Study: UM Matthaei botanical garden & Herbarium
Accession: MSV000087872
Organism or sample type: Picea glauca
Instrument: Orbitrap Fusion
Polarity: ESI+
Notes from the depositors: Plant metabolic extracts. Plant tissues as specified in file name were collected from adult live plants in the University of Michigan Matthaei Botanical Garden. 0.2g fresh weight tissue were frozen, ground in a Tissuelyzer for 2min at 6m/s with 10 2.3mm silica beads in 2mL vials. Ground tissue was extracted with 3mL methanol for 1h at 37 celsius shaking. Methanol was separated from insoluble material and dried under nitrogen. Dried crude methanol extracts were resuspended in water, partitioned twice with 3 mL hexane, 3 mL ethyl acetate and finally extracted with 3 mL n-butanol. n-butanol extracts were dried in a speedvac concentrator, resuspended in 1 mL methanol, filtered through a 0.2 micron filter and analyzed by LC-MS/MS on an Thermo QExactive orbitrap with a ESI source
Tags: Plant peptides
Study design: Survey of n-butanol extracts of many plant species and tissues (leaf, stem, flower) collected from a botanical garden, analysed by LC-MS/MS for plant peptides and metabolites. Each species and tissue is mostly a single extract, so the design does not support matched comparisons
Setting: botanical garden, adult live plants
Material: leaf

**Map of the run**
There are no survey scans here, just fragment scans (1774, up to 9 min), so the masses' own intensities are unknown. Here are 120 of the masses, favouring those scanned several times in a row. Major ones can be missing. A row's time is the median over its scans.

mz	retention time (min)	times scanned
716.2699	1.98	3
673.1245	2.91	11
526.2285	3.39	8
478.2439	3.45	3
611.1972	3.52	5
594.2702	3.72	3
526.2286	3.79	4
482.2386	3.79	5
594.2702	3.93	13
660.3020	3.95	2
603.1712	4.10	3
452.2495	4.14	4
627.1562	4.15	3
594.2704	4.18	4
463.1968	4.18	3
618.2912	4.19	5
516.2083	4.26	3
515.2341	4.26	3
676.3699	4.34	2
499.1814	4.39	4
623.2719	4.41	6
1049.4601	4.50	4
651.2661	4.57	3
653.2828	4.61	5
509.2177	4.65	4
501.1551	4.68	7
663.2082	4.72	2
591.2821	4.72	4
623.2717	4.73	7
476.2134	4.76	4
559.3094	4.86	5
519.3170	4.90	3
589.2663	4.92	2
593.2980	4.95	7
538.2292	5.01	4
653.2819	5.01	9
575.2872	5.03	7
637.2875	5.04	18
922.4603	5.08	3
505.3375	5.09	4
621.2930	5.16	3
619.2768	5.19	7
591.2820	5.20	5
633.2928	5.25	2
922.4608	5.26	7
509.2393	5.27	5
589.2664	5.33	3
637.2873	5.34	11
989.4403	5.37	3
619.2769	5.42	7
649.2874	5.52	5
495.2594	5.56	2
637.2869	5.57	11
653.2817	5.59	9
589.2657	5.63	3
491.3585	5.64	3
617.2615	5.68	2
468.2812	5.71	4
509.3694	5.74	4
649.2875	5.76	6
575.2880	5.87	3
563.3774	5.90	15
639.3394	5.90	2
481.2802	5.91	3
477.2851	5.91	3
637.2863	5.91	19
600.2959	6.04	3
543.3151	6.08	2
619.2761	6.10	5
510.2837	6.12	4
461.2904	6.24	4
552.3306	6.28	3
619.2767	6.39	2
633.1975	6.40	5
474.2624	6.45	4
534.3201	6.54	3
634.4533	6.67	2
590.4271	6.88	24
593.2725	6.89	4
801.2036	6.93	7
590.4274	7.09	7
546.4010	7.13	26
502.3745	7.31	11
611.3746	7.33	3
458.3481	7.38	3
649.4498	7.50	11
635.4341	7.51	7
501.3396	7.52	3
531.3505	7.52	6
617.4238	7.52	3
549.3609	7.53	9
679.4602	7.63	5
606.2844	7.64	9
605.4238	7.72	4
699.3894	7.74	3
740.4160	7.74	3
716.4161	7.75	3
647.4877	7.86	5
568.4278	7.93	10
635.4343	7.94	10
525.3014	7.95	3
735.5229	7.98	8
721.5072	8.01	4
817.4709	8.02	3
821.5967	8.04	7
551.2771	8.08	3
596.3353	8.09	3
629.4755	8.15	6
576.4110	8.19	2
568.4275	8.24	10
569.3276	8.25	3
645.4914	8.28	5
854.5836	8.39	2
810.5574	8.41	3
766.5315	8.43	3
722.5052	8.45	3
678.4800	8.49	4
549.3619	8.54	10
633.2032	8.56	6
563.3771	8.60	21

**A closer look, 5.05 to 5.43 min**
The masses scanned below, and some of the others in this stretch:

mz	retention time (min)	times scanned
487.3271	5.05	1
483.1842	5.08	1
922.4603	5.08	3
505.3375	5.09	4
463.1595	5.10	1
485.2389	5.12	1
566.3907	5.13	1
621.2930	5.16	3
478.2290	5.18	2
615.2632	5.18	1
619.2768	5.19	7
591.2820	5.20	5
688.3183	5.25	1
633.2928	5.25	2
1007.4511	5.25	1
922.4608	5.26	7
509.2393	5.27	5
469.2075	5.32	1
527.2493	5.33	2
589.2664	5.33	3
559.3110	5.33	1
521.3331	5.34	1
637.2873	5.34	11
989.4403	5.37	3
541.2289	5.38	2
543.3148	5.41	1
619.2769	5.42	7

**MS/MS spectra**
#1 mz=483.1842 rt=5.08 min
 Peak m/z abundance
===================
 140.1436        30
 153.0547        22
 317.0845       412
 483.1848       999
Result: Tentative composition C23H31O11+. A better scan would help confirm this.

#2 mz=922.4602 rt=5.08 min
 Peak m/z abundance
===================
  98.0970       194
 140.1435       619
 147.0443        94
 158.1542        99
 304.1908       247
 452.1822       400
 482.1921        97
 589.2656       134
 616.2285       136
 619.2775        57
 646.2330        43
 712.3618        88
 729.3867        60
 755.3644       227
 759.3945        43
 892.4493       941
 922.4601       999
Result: Precursor loses CH2O to 892.4493. Small ions: 158.1542 C9H20NO+, 140.1435 C9H18N+, 98.0970 C6H12N+. Formula: undetermined. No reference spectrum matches.

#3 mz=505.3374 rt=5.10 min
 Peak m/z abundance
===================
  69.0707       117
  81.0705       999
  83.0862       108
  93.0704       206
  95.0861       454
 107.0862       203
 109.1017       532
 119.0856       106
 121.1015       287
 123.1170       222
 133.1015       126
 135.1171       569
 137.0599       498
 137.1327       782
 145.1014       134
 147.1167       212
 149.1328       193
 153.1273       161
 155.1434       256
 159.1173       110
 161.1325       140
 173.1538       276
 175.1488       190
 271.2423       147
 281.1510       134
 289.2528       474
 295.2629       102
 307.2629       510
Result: Ranked ion formulas (unconfirmed): C26H49O9+, score 0.78. Top candidate: [M+H]+ of C26H48O9. Assuming C26H49O9+: peaks explained: 307.2629 C20H35O2+, 295.2629 C19H35O2+, 271.2423 C20H31+, 175.1488 C13H19+, 173.1538 C10H21O2+, 161.1325 C12H17+, 159.1173 C12H15+, 155.1434 C10H19O+, 153.1273 C10H17O+, 149.1328 C11H17+, 147.1167 C11H15+, 145.1014 C11H13+, 137.1327 C10H17+, 137.0599 C8H9O2+, 135.1171 C10H15+, 133.1015 C10H13+, 123.1170 C9H15+, 121.1015 C9H13+, 119.0856 C9H11+, 109.1017 C8H13+, 107.0862 C8H11+, 95.0861 C7H11+, 93.0704 C7H9+, 83.0862 C6H11+, 81.0705 C6H9+, 69.0707 C5H9+. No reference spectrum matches.

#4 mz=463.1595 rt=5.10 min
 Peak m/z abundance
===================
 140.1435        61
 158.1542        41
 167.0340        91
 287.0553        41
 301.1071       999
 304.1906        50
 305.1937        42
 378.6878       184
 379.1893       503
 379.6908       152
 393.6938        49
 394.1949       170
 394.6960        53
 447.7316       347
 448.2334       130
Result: Tentative composition C23H27O10+. Much of the strong signal is not assigned to this ion.

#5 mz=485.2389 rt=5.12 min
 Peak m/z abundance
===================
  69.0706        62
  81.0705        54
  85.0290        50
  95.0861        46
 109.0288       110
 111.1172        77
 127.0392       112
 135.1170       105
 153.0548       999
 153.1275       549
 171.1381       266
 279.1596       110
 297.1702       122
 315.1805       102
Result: Tentative composition C24H37O10+. Estimated probability 0.81.
Assigned peaks: m/z 69.0706 C5H9+; m/z 81.0705 C6H9+; m/z 85.0290 C4H5O2+; m/z 95.0861 C7H11+; m/z 109.0288 C6H5O2+; m/z 111.1172 C8H15+; m/z 127.0392 C6H7O3+; m/z 135.1170 C10H15+; m/z 153.0548 C8H9O3+; m/z 153.1275 C10H17O+; m/z 171.1381 C10H19O2+; m/z 279.1596 C16H23O4+; m/z 297.1702 C16H25O5+ (loss of C8H12O5); m/z 315.1805 C16H27O6+ (loss of C8H10O4)

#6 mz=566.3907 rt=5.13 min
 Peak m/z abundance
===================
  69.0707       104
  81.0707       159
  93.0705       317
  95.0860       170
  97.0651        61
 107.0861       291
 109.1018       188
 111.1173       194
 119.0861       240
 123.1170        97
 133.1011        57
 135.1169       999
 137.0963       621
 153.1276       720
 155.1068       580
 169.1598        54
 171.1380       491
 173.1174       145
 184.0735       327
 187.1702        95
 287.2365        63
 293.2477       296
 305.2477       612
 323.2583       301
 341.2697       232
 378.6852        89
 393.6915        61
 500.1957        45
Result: Ranked ion formulas (unconfirmed): C28H56NO10+, score 0.63. Top candidate: [M+NH4]+ of C28H52O10. Assuming C28H56NO10+: assigned ions: 341.2697 C20H37O4+, 305.2477 C20H33O2+, 293.2477 C19H33O2+, 287.2365 C20H31O+, 187.1702 C11H23O2+, 173.1174 C9H17O3+, 171.1380 C10H19O2+, 169.1598 C11H21O+, 155.1068 C9H15O2+, 153.1276 C10H17O+, 137.0963 C9H13O+, 135.1169 C10H15+, 133.1011 C10H13+, 123.1170 C9H15+, 119.0861 C9H11+, 111.1173 C8H15+, 109.1018 C8H13+, 107.0861 C8H11+, 97.0651 C6H9O+, 95.0860 C7H11+, 93.0705 C7H9+, 81.0707 C6H9+, 69.0707 C5H9+. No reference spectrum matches.

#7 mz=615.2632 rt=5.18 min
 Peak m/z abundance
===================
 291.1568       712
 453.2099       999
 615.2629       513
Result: Likely formula C27H44O14 ([M+Na]+, ion C27H44NaO14+). Estimated probability 0.78.
Assigned peaks: m/z 291.1568 C15H24NaO4+; m/z 453.2099 C21H34NaO9+ (loss of C6H10O5); m/z 615.2629 C27H44NaO14+ (precursor)

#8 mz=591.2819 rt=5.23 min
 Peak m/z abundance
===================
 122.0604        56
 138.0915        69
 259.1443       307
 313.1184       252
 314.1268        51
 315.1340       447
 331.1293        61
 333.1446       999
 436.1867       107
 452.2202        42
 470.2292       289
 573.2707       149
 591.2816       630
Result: Likely formula C32H38N4O7 ([M+H]+, ion C32H39N4O7+). Estimated probability 0.94.
Assigned peaks: m/z 122.0604 C7H8NO+; m/z 138.0915 C8H12NO+; m/z 259.1443 C15H19N2O2+; m/z 313.1184 C17H17N2O4+; m/z 315.1340 C17H19N2O4+; m/z 331.1293 C17H19N2O5+; m/z 333.1446 C17H21N2O5+; m/z 436.1867 C24H26N3O5+ (loss of C8H13NO2); m/z 470.2292 C25H32N3O6+ (loss of C7H7NO); m/z 573.2707 C32H37N4O6+ (loss of H2O); m/z 591.2816 C32H39N4O7+ (precursor)

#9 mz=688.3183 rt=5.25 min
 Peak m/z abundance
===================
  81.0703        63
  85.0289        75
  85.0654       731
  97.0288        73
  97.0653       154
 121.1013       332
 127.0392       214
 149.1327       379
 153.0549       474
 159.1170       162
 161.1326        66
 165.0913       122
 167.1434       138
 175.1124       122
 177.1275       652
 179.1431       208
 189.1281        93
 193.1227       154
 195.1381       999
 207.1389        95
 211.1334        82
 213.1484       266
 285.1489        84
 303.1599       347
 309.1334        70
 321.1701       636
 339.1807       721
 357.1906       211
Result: Tentative composition C30H51NNaO15+. This ion alone may not settle the call. Estimated probability 0.63.
Assigned peaks: m/z 81.0703 C6H9+; m/z 85.0289 C4H5O2+; m/z 85.0654 C5H9O+; m/z 97.0288 C5H5O2+; m/z 97.0653 C6H9O+; m/z 121.1013 C9H13+; m/z 127.0392 C6H7O3+; m/z 149.1327 C11H17+; m/z 153.0549 C8H9O3+; m/z 159.1170 C12H15+; m/z 161.1326 C12H17+; m/z 165.0913 C10H13O2+; m/z 167.1434 C11H19O+; m/z 175.1124 C12H15O+; m/z 177.1275 C12H17O+; m/z 179.1431 C12H19O+; m/z 189.1281 C13H17O+; m/z 193.1227 C12H17O2+; m/z 195.1381 C12H19O2+; m/z 207.1389 C13H19O2+; m/z 211.1334 C12H19O3+; m/z 213.1484 C12H21O3+; m/z 285.1489 C18H21O3+; m/z 303.1599 C18H23O4+; m/z 309.1334 C16H21O6+; m/z 321.1701 C18H25O5+; m/z 339.1807 C18H27O6+

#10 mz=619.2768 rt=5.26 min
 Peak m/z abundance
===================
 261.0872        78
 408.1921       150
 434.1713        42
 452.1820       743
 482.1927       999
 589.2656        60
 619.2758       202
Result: Likely formula C33H38N4O8 ([M+H]+, ion C33H39N4O8+). Estimated probability 0.75.
Assigned peaks: m/z 261.0872 C13H13N2O4+; m/z 408.1921 C23H26N3O4+; m/z 434.1713 C24H24N3O5+ (loss of C9H15NO3); m/z 452.1820 C24H26N3O6+ (loss of C9H13NO2); m/z 482.1927 C25H28N3O7+ (loss of C8H11NO); m/z 589.2656 C32H37N4O7+ (loss of CH2O); m/z 619.2758 C33H39N4O8+ (precursor)

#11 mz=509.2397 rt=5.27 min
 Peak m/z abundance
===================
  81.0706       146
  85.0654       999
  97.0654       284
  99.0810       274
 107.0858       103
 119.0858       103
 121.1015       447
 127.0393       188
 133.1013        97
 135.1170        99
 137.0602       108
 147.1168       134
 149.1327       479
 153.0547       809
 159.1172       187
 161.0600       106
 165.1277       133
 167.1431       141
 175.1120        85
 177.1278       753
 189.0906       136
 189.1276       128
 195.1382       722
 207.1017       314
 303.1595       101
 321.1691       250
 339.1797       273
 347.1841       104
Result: The ion is C26H37O10+. A better scan would help confirm this. Estimated probability 0.91.
Assigned peaks: m/z 81.0706 C6H9+; m/z 85.0654 C5H9O+; m/z 97.0654 C6H9O+; m/z 99.0810 C6H11O+; m/z 107.0858 C8H11+; m/z 119.0858 C9H11+; m/z 121.1015 C9H13+; m/z 127.0393 C6H7O3+; m/z 133.1013 C10H13+; m/z 135.1170 C10H15+; m/z 137.0602 C8H9O2+; m/z 147.1168 C11H15+; m/z 149.1327 C11H17+; m/z 153.0547 C8H9O3+; m/z 159.1172 C12H15+; m/z 161.0600 C10H9O2+; m/z 165.1277 C11H17O+; m/z 167.1431 C11H19O+; m/z 175.1120 C12H15O+; m/z 177.1278 C12H17O+; m/z 189.0906 C12H13O2+; m/z 189.1276 C13H17O+; m/z 195.1382 C12H19O2+; m/z 207.1017 C12H15O3+; m/z 303.1595 C18H23O4+; m/z 321.1691 C18H25O5+ (loss of C8H12O5); m/z 339.1797 C18H27O6+ (loss of C8H10O4); m/z 347.1841 C20H27O5+ (loss of C6H10O5)

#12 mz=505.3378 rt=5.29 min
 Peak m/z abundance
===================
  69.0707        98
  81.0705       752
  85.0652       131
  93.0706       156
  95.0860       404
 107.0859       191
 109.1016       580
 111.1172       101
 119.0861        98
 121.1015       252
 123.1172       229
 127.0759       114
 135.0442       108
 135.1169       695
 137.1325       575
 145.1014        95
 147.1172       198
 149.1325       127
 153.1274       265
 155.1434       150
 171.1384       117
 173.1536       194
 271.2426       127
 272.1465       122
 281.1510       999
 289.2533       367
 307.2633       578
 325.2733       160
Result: Precursor loses C6H12O6 to 325.2733. Small ions: 171.1384 C10H19O2+, 155.1434 C10H19O+, 149.1325 C11H17+, 147.1172 C11H15+, 145.1014 C11H13+, 137.1325 C10H17+, 135.1169 C10H15+, 127.0759 C7H11O2+, 123.1172 C9H15+, 121.1015 C9H13+, 119.0861 C9H11+, 111.1172 C8H15+, 109.1016 C8H13+, 107.0859 C8H11+, 95.0860 C7H11+, 93.0706 C7H9+, 85.0652 C5H9O+, 81.0705 C6H9+, 69.0707 C5H9+. Ranked ion formulas (unconfirmed): C27H45N4O5+, score 0.15. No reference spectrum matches.

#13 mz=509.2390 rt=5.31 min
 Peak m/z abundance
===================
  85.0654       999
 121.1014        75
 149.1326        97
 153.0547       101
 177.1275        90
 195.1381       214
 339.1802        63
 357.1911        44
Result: The ion is C26H37O10+. A better scan would help confirm this. Estimated probability 0.95.
Assigned peaks: m/z 85.0654 C5H9O+; m/z 121.1014 C9H13+; m/z 149.1326 C11H17+; m/z 153.0547 C8H9O3+; m/z 177.1275 C12H17O+; m/z 195.1381 C12H19O2+; m/z 339.1802 C18H27O6+ (loss of C8H10O4); m/z 357.1911 C18H29O7+ (loss of C8H8O3)

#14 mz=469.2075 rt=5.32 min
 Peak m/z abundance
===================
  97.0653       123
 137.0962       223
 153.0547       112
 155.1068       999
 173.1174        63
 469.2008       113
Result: Tentative composition C23H33O10+. Estimated probability 0.87.
Assigned peaks: m/z 97.0653 C6H9O+; m/z 137.0962 C9H13O+; m/z 153.0547 C8H9O3+; m/z 155.1068 C9H15O2+; m/z 173.1174 C9H17O3+

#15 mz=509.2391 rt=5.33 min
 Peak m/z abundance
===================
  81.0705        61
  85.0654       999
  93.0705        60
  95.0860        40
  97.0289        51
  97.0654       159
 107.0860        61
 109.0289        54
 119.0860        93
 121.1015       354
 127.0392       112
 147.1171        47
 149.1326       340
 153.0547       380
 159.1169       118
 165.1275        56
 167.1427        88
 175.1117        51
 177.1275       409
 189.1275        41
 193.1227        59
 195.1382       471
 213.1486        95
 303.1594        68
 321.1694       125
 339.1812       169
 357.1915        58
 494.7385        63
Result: The ion is C26H37O10+. A better scan would help confirm this. Estimated probability 0.96.
Assigned peaks: m/z 81.0705 C6H9+; m/z 85.0654 C5H9O+; m/z 93.0705 C7H9+; m/z 95.0860 C7H11+; m/z 97.0289 C5H5O2+; m/z 97.0654 C6H9O+; m/z 107.0860 C8H11+; m/z 109.0289 C6H5O2+; m/z 119.0860 C9H11+; m/z 121.1015 C9H13+; m/z 127.0392 C6H7O3+; m/z 147.1171 C11H15+; m/z 149.1326 C11H17+; m/z 153.0547 C8H9O3+; m/z 159.1169 C12H15+; m/z 165.1275 C11H17O+; m/z 167.1427 C11H19O+; m/z 175.1117 C12H15O+; m/z 177.1275 C12H17O+; m/z 189.1275 C13H17O+; m/z 193.1227 C12H17O2+; m/z 195.1382 C12H19O2+; m/z 213.1486 C12H21O3+; m/z 303.1594 C18H23O4+; m/z 321.1694 C18H25O5+ (loss of C8H12O5); m/z 339.1812 C18H27O6+ (loss of C8H10O4); m/z 357.1915 C18H29O7+ (loss of C8H8O3)

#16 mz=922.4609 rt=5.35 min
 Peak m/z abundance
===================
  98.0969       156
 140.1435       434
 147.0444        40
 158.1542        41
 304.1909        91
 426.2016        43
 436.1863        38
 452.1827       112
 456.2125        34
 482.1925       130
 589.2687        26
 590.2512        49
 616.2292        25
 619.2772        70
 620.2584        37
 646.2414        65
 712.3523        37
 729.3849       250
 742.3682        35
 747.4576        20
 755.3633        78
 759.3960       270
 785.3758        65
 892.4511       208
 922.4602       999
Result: Precursor loses CH2O to 892.4511. Small ions: 158.1542 C9H20NO+, 140.1435 C9H18N+, 98.0969 C6H12N+. Formula: undetermined. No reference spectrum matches.

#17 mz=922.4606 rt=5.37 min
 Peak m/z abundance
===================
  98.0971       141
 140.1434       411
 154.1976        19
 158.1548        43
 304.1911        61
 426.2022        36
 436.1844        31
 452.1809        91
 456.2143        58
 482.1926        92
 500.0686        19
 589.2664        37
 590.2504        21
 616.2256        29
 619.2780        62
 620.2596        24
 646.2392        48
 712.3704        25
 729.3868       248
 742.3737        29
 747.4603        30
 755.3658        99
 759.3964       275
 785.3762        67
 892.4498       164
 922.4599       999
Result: Precursor loses CH2O to 892.4498. Small ions: 158.1548 C9H20NO+, 140.1434 C9H18N+, 98.0971 C6H12N+. Formula: undetermined. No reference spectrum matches.

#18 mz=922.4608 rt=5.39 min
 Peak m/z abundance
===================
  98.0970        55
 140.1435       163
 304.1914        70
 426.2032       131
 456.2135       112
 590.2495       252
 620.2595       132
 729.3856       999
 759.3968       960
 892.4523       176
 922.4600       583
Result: Precursor loses CH2O to 892.4523. Small ions: 140.1435 C9H18N+, 98.0970 C6H12N+. Formula: undetermined. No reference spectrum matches.

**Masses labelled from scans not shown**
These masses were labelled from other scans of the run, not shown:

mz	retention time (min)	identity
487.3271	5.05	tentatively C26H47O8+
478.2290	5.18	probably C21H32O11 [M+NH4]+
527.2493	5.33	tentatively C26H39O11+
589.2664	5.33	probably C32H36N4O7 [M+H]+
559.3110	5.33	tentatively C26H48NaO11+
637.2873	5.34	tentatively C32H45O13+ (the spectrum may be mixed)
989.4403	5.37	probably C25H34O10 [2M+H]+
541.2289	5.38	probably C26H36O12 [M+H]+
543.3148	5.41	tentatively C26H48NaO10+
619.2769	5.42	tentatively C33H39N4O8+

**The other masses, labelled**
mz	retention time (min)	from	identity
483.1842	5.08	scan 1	tentatively C23H31O11+
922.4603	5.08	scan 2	unknown
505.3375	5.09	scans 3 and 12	unknown
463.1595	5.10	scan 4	tentatively C23H27O10+ (the spectrum may be mixed)
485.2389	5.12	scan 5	tentatively C24H37O10+
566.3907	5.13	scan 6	unknown
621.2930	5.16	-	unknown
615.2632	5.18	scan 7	probably C27H44O14 [M+Na]+
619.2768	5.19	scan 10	probably C33H38N4O8 [M+H]+
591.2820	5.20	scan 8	probably C32H38N4O7 [M+H]+
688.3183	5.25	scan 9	tentatively C30H51NNaO15+
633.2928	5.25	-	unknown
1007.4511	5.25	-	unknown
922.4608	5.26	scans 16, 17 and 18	unknown
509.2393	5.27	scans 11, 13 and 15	probably C26H37O10+
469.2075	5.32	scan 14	tentatively C23H33O10+
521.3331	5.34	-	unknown